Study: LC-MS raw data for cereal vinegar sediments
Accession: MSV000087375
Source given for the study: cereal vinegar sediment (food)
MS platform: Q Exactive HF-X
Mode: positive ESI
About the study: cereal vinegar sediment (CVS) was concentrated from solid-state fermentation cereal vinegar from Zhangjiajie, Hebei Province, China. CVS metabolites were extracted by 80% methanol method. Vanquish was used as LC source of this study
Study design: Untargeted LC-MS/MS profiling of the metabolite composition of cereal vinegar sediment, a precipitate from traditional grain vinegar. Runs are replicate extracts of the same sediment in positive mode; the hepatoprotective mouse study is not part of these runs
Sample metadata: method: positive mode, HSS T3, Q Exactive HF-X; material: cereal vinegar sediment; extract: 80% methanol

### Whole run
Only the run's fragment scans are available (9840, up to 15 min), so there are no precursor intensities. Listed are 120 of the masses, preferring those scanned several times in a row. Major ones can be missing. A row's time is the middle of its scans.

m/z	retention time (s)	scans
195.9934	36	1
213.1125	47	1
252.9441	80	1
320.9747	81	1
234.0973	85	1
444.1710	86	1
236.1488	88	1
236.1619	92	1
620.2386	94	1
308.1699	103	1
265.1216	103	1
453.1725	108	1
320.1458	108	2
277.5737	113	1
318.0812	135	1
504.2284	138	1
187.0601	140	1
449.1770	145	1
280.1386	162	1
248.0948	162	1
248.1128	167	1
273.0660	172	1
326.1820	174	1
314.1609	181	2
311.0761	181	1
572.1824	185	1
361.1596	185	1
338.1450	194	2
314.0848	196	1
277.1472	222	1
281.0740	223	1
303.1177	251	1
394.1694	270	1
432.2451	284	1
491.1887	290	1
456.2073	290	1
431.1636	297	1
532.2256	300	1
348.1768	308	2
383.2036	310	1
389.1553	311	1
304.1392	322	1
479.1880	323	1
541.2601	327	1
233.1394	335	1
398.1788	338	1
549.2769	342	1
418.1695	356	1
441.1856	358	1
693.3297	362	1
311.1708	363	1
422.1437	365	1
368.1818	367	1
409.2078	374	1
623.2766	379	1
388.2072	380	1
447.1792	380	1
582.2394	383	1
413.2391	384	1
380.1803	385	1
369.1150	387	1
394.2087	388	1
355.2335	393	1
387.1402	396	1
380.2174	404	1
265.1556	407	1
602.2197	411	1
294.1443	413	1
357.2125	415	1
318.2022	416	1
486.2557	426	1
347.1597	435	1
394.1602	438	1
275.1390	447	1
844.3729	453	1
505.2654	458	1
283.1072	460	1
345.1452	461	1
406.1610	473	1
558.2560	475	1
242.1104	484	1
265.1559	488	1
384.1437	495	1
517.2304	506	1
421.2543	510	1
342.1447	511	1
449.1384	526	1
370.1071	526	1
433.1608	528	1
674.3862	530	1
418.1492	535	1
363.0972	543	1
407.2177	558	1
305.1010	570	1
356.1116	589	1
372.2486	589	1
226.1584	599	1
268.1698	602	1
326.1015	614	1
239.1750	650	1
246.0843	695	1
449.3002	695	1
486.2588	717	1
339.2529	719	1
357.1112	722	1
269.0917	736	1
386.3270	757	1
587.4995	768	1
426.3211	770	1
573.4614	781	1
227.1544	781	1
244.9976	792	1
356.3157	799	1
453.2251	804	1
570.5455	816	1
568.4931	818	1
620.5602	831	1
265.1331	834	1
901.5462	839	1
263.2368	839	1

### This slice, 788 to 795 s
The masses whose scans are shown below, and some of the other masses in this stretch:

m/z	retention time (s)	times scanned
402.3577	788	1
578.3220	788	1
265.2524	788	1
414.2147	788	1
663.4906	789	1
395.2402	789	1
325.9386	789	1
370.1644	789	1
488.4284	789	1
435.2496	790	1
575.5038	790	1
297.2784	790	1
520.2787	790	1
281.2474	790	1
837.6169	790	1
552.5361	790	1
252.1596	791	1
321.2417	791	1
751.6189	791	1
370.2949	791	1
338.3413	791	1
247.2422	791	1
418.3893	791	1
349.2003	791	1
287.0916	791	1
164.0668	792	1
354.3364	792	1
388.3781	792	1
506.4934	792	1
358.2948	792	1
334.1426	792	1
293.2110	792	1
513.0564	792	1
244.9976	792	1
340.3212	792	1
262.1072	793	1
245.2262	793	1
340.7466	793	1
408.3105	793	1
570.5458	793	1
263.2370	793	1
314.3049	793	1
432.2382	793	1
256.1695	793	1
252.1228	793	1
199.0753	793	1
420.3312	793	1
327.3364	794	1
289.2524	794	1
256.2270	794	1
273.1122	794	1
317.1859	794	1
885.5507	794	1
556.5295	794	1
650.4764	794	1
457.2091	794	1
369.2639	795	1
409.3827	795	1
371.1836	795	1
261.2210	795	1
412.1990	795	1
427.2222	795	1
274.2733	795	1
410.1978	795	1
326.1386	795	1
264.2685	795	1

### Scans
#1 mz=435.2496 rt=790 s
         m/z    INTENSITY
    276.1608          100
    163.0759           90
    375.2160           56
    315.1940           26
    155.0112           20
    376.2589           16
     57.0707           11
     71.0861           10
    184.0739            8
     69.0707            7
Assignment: By mass alone: 71.0861 C5H11+, 69.0707 C5H9+.

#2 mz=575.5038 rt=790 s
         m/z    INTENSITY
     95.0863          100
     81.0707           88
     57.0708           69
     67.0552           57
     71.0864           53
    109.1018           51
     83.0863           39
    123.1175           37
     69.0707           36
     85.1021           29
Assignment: Likely formula C37H68O5 ([M+H-H2O]+, ion C37H67O4+). (p = 0.95). Likely class: Glycerolipids.
Peak formulas, by exact mass: 57.0708 = C4H9+; 67.0552 = C5H7+; 69.0707 = C5H9+; 71.0864 = C5H11+; 81.0707 = C6H9+; 83.0863 = C6H11+; 85.1021 = C6H13+; 95.0863 = C7H11+; 109.1018 = C8H13+; 123.1175 = C9H15+

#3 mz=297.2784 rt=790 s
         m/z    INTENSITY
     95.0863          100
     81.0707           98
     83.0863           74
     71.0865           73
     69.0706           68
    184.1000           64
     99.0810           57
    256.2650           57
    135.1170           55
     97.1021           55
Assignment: Likely formula C19H36O2 ([M+H]+, ion C19H37O2+). (p = 0.70).
Peak formulas, by exact mass: 69.0706 = C5H9+; 71.0865 = C5H11+; 81.0707 = C6H9+; 83.0863 = C6H11+; 95.0863 = C7H11+; 97.1021 = C7H13+; 99.0810 = C6H11O+ (loss of C13H26O); 135.1170 = C10H15+

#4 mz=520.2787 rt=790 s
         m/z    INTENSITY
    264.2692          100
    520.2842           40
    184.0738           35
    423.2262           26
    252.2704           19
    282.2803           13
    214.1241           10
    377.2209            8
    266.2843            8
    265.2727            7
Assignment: Unassigned.

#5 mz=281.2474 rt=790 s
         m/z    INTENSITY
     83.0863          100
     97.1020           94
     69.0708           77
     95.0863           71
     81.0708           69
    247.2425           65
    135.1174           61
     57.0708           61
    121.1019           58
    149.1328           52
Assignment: By mass alone: 149.1328 C11H17+, 135.1174 C10H15+, 121.1019 C9H13+, 97.1020 C7H13+, 95.0863 C7H11+, 83.0863 C6H11+, 81.0708 C6H9+.

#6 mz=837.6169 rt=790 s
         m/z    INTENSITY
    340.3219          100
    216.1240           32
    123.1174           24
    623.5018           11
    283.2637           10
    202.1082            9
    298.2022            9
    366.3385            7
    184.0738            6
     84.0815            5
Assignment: By mass alone: 123.1174 C9H15+, 84.0815 C5H10N+.

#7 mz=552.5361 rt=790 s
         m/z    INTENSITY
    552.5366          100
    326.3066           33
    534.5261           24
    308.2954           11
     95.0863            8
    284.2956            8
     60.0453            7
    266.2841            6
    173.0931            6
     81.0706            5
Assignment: Ion formula C35H70NO3+; adduct and structure open. (p = 1.00).
Peak formulas, by exact mass: 60.0453 = C2H6NO+; 81.0706 = C6H9+; 95.0863 = C7H11+; 284.2956 = C18H38NO+; 308.2954 = C20H38NO+; 326.3066 = C20H40NO2+; 534.5261 = C35H68NO2+ (loss of H2O); 552.5366 = C35H70NO3+ (precursor)

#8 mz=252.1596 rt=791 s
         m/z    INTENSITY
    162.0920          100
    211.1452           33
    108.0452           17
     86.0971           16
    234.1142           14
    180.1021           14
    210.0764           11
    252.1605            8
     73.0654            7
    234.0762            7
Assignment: Likely formula C14H21NO3 ([M+H]+, ion C14H22NO3+). (p = 0.78).
Peak formulas, by exact mass: 73.0654 = C4H9O+ (loss of C10H13NO2); 86.0971 = C5H12N+ (loss of C9H10O3); 108.0452 = C6H6NO+ (loss of C8H16O2); 162.0920 = C10H12NO+ (loss of C4H10O2); 180.1021 = C10H14NO2+ (loss of C4H8O); 252.1605 = C14H22NO3+ (precursor)
Ranked candidates for C14H21NO3 [M+H]+: 0.10 Fusaricate I, CCCCc1ccc(C(=O)OC(C)C(C)O)nc1; 0.90 none of these

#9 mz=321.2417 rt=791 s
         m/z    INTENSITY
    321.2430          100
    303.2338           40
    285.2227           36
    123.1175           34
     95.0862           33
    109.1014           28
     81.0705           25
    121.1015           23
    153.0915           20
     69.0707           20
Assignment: Ion formula C20H33O3+; adduct and structure open. (p = 1.00).
Peak formulas, by exact mass: 69.0707 = C5H9+; 81.0705 = C6H9+; 95.0862 = C7H11+; 109.1014 = C8H13+; 121.1015 = C9H13+; 123.1175 = C9H15+ (loss of C11H18O3); 153.0915 = C9H13O2+ (loss of C11H20O); 285.2227 = C20H29O+ (loss of 2 H2O); 303.2338 = C20H31O2+ (loss of H2O); 321.2430 = C20H33O3+ (precursor)

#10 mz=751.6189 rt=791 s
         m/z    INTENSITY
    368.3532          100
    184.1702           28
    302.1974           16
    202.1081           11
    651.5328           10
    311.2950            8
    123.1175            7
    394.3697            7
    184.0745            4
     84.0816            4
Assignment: By mass alone: 123.1175 C9H15+. Formula candidates: C44H83N2O7+ 0.47.

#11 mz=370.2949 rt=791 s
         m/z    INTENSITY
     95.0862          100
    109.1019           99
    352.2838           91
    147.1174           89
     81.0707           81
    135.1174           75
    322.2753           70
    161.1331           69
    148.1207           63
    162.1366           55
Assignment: Ion formula C21H40NO4+; adduct and structure open. (p = 0.98).
Peak formulas, by exact mass: 81.0707 = C6H9+; 95.0862 = C7H11+; 109.1019 = C8H13+; 135.1174 = C10H15+; 147.1174 = C11H15+; 161.1331 = C12H17+; 322.2753 = C20H36NO2+ (loss of CH4O2)

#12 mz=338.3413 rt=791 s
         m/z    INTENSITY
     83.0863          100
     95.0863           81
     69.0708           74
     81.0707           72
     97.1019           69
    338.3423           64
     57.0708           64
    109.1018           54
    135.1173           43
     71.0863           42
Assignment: A weak lead: FA 22:1 amide, C22H43NO, [M+H]+. (p = 0.57).
Peak formulas, by exact mass: 57.0708 = C4H9+; 69.0708 = C5H9+; 71.0863 = C5H11+; 81.0707 = C6H9+; 83.0863 = C6H11+; 95.0863 = C7H11+; 97.1019 = C7H13+; 109.1018 = C8H13+; 135.1173 = C10H15+; 338.3423 = C22H44NO+ (precursor)

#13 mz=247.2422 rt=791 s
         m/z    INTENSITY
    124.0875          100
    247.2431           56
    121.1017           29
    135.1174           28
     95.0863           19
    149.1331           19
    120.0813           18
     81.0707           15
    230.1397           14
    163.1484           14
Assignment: By mass alone: 163.1484 C12H19+, 149.1331 C11H17+, 135.1174 C10H15+, 121.1017 C9H13+, 95.0863 C7H11+, 81.0707 C6H9+.

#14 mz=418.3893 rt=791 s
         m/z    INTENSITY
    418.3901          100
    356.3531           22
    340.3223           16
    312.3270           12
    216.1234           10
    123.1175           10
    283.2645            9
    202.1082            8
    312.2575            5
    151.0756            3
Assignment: Precursor ion composition C24H52NO4+; no structure assigned.
Peak formulas, by exact mass: 123.1175 = C9H15+; 312.3270 = C20H42NO+ (loss of C4H10O3); 340.3223 = C21H42NO2+; 356.3531 = C22H46NO2+ (loss of C2H6O2); 418.3901 = C24H52NO4+ (precursor)

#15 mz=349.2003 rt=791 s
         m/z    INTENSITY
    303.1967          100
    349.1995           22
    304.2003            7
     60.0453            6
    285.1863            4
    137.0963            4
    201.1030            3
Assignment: Likely formula C20H28O5 ([M+H]+, ion C20H29O5+). A better scan would help confirm this. (p = 0.84).
Peak formulas, by exact mass: 285.1863 = C19H25O2+ (loss of CH2O2 + H2O); 303.1967 = C19H27O3+ (loss of CH2O2); 349.1995 = C20H29O5+ (precursor)
Ranked candidates for C20H28O5 [M+H]+: 0.06 Gibberellin A53, C=C1CC23CC1(O)CCC2C1(C)CCCC(C)(C(=O)O)C1C3C(=O)O; 0.05 CC1CCC2(C)C(C(=O)O)=CCCC2C1(C)CCc1cc(O)oc1O; 0.04 C=C1CC23CC1CCC2C1(CO)CCCC(C)(C(=O)O)C1C3C(=O)O; 0.85 none of these

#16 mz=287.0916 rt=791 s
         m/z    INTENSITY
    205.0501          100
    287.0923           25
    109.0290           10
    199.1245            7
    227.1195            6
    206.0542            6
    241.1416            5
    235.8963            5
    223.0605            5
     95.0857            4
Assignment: Formula C16H14O5 ([M+H]+), rings plus double bonds: 10. No structure assigned.
Peak formulas, by exact mass: 109.0290 = C6H5O2+ (loss of C10H10O3); 205.0501 = C11H9O4+ (loss of C5H6O); 223.0605 = C11H11O5+ (loss of C5H4); 287.0923 = C16H15O5+ (precursor)

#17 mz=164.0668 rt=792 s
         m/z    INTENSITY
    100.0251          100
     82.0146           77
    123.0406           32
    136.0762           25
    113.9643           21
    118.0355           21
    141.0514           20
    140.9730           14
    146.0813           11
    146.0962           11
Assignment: Not annotated.

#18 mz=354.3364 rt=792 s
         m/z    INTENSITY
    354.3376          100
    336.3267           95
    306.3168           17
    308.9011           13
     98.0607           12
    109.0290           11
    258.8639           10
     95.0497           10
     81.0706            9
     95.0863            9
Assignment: Likely formula C22H43NO2 ([M+H]+, ion C22H44NO2+). (p = 0.83).
Peak formulas, by exact mass: 81.0706 = C6H9+; 95.0497 = C6H7O+; 95.0863 = C7H11+; 98.0607 = C5H8NO+; 306.3168 = C21H40N+ (loss of CH4O2); 336.3267 = C22H42NO+ (loss of H2O); 354.3376 = C22H44NO2+ (precursor)

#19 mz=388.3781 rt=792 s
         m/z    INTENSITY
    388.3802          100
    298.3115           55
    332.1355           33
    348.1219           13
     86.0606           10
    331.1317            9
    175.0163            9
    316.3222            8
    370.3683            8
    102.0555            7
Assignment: Tentative composition C23H50NO3+. (p = 0.58).
Peak formulas, by exact mass: 86.0606 = C4H8NO+; 102.0555 = C4H8NO2+; 298.3115 = C19H40NO+ (loss of C4H10O2); 316.3222 = C19H42NO2+ (loss of C4H8O); 388.3802 = C23H50NO3+ (precursor)

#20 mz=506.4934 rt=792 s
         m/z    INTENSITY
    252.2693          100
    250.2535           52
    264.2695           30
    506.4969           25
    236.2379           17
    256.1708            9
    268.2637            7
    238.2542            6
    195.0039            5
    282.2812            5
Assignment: Cer 33:1;O2, C33H65NO3, [M+H-H2O]+; ceramide by its class-specific fragments.
Peak formulas, by exact mass: 236.2379 = C16H30N+; 238.2542 = C16H32N+; 250.2535 = C17H32N+; 252.2693 = C17H34N+; 264.2695 = C18H34N+; 282.2812 = C18H36NO+; 506.4969 = C33H64NO2+ (precursor)

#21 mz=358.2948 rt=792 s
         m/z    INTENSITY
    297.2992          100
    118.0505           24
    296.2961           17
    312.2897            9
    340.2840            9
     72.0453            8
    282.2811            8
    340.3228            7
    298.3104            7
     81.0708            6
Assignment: Tentative composition C20H40NO4+. Much of the strong signal is not assigned to this ion.

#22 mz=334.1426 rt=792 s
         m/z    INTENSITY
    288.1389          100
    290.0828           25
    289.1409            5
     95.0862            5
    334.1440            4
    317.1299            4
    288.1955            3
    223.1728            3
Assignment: Tentative composition C21H20NO3+. (p = 0.65).
Peak formulas, by exact mass: 95.0862 = C7H11+; 288.1389 = C20H18NO+ (loss of CH2O2); 290.0828 = C18H12NO3+ (loss of C3H8); 334.1440 = C21H20NO3+ (precursor)

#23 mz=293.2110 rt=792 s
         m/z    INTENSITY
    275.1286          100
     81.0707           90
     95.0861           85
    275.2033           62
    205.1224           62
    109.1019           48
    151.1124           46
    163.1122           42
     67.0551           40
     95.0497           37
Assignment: By mass alone: 163.1122 C11H15O+, 151.1124 C10H15O+, 109.1019 C8H13+, 95.0861 C7H11+, 95.0497 C6H7O+, 81.0707 C6H9+, 67.0551 C5H7+.

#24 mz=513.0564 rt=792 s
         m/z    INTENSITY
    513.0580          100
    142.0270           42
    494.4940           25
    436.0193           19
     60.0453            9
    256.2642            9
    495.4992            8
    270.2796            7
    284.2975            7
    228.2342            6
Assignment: Unknown.

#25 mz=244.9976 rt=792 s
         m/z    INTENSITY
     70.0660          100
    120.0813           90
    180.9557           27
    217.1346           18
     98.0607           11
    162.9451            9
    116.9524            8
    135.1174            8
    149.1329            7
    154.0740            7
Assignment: No confident match or formula.

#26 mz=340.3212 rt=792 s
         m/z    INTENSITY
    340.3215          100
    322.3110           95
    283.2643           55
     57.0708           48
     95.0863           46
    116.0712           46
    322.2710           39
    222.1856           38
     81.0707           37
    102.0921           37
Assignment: Ion formula C21H42NO2+; adduct and structure open. (p = 0.97).
Peak formulas, by exact mass: 57.0708 = C4H9+; 81.0707 = C6H9+; 95.0863 = C7H11+; 102.0921 = C5H12NO+; 116.0712 = C5H10NO2+; 283.2643 = C18H35O2+ (loss of C3H7N); 322.3110 = C21H40NO+ (loss of H2O); 340.3215 = C21H42NO2+ (precursor)

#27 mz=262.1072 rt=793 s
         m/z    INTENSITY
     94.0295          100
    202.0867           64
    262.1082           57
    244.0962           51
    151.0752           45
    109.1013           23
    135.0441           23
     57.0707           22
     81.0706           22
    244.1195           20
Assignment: Tentative composition C14H16NO4+. A better scan would help confirm this. (p = 0.75).
Peak formulas, by exact mass: 57.0707 = C4H9+; 81.0706 = C6H9+ (loss of C8H7NO4); 94.0295 = C5H4NO+ (loss of C9H12O3); 109.1013 = C8H13+ (loss of C6H3NO4); 135.0441 = C8H7O2+ (loss of C6H9NO2); 151.0752 = C9H11O2+ (loss of C5H5NO2); 202.0867 = C12H12NO2+ (loss of C2H4O2); 262.1082 = C14H16NO4+ (precursor)

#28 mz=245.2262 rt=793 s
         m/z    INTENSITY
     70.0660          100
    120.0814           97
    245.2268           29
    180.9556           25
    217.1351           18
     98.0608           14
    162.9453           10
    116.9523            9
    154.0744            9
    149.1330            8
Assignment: By mass alone: 149.1330 C11H17+.

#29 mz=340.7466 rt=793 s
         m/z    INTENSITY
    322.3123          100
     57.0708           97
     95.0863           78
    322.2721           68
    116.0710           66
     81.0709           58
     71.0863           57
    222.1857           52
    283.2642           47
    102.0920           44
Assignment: By mass alone: 116.0710 C5H10NO2+, 102.0920 C5H12NO+, 95.0863 C7H11+, 71.0863 C5H11+.

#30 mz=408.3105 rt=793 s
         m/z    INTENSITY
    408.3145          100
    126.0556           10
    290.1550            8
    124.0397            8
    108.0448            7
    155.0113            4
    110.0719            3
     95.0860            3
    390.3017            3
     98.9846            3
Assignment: Likely formula C24H41NO4 ([M+H]+, ion C24H42NO4+). (p = 0.89).
Peak formulas, by exact mass: 95.0860 = C7H11+; 108.0448 = C6H6NO+; 124.0397 = C6H6NO2+; 126.0556 = C6H8NO2+; 390.3017 = C24H40NO3+ (loss of H2O); 408.3145 = C24H42NO4+ (precursor)

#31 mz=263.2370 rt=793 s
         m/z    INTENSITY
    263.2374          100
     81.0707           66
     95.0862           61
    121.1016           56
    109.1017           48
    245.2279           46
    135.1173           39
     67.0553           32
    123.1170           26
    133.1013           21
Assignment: Precursor loses H2O to 245.2279. By mass alone: 135.1173 C10H15+, 133.1013 C10H13+, 123.1170 C9H15+, 121.1016 C9H13+, 109.1017 C8H13+, 95.0862 C7H11+, 81.0707 C6H9+.

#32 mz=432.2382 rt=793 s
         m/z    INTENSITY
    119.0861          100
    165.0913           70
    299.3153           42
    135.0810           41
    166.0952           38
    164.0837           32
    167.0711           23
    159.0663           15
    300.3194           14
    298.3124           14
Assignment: Tentative composition C24H34NO6+. A better scan would help confirm this. (p = 0.72).
Peak formulas, by exact mass: 119.0861 = C9H11+; 135.0810 = C9H11O+; 159.0663 = C7H11O4+; 164.0837 = C10H12O2+•; 165.0913 = C10H13O2+; 167.0711 = C9H11O3+

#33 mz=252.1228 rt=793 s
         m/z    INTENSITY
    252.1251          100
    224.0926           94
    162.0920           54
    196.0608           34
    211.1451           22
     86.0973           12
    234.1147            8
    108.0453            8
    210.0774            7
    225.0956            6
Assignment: Ion formula C13H18NO4+; adduct and structure open. (p = 0.99).
Peak formulas, by exact mass: 86.0973 = C5H12N+ (loss of C8H6O4); 108.0453 = C6H6NO+ (loss of C7H12O3); 162.0920 = C10H12NO+ (loss of C3H6O3); 196.0608 = C9H10NO4+ (loss of C4H8); 210.0774 = C10H12NO4+ (loss of C3H6); 224.0926 = C11H14NO4+ (loss of C2H4); 252.1251 = C13H18NO4+ (precursor)

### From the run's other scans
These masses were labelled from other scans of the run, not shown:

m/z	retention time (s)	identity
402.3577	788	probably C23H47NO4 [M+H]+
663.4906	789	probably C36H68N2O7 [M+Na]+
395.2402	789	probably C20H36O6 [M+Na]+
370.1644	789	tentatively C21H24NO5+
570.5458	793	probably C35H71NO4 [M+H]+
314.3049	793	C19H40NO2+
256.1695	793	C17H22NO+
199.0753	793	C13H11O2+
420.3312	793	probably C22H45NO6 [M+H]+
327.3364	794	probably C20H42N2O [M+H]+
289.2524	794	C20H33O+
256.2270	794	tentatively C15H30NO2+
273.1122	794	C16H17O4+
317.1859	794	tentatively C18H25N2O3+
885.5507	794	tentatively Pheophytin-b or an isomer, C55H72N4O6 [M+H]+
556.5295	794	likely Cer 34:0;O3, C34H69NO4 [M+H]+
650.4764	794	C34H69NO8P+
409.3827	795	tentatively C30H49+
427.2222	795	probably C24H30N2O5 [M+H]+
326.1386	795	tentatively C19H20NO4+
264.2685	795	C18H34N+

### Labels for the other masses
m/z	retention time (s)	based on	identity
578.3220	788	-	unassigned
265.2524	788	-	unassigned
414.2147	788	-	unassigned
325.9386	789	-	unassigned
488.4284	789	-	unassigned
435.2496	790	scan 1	unassigned
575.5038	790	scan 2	probably C37H68O5 [M+H-H2O]+
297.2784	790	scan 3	probably C19H36O2 [M+H]+
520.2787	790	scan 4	unassigned
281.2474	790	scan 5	unassigned
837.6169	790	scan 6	unassigned
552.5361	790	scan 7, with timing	probably [M+H-H2O]+ of the molecule that gives 570.5458 (C35H71NO4)
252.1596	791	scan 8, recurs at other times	probably C14H21NO3 [M+H]+ (perhaps background, or a peak's tail)
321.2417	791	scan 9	C20H33O3+
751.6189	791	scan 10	unassigned
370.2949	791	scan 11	C21H40NO4+
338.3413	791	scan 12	tentatively FA 22:1 amide, C22H43NO [M+H]+, usually a lab contaminant
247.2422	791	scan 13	unassigned
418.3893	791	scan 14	C24H52NO4+
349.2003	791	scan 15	probably C20H28O5 [M+H]+
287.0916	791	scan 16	probably C16H14O5 [M+H]+
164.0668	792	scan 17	unassigned
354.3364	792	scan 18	probably C22H43NO2 [M+H]+
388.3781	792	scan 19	tentatively C23H50NO3+
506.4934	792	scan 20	Cer 33:1;O2, C33H65NO3 [M+H-H2O]+
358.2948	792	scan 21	tentatively C20H40NO4+ (the spectrum may be mixed)
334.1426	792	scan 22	tentatively C21H20NO3+
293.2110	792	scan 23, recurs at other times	unassigned (perhaps background, or a peak's tail)
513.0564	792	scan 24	unassigned
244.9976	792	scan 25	unassigned
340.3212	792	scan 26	C21H42NO2+
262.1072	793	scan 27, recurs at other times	tentatively C14H16NO4+ (perhaps background, or a peak's tail)
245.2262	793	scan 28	unassigned
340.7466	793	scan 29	unassigned
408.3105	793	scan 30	probably C24H41NO4 [M+H]+
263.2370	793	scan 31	unassigned
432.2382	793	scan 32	tentatively C24H34NO6+
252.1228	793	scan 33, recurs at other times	C13H18NO4+ (perhaps background, or a peak's tail)
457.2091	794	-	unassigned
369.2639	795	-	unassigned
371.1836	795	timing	probably [M+Na]+ of the molecule that gives 349.2003 (C20H28O5)
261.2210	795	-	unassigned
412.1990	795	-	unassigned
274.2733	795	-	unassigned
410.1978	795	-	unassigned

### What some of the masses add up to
- At 791 s, 2 masses probably come from one molecule, C20H28O5: 349.2003 [M+H]+ and 371.1836 [M+Na]+.
- At 793 s, 2 masses probably come from one molecule, C35H71NO4: 570.5458 [M+H]+ and 552.5361 [M+H-H2O]+.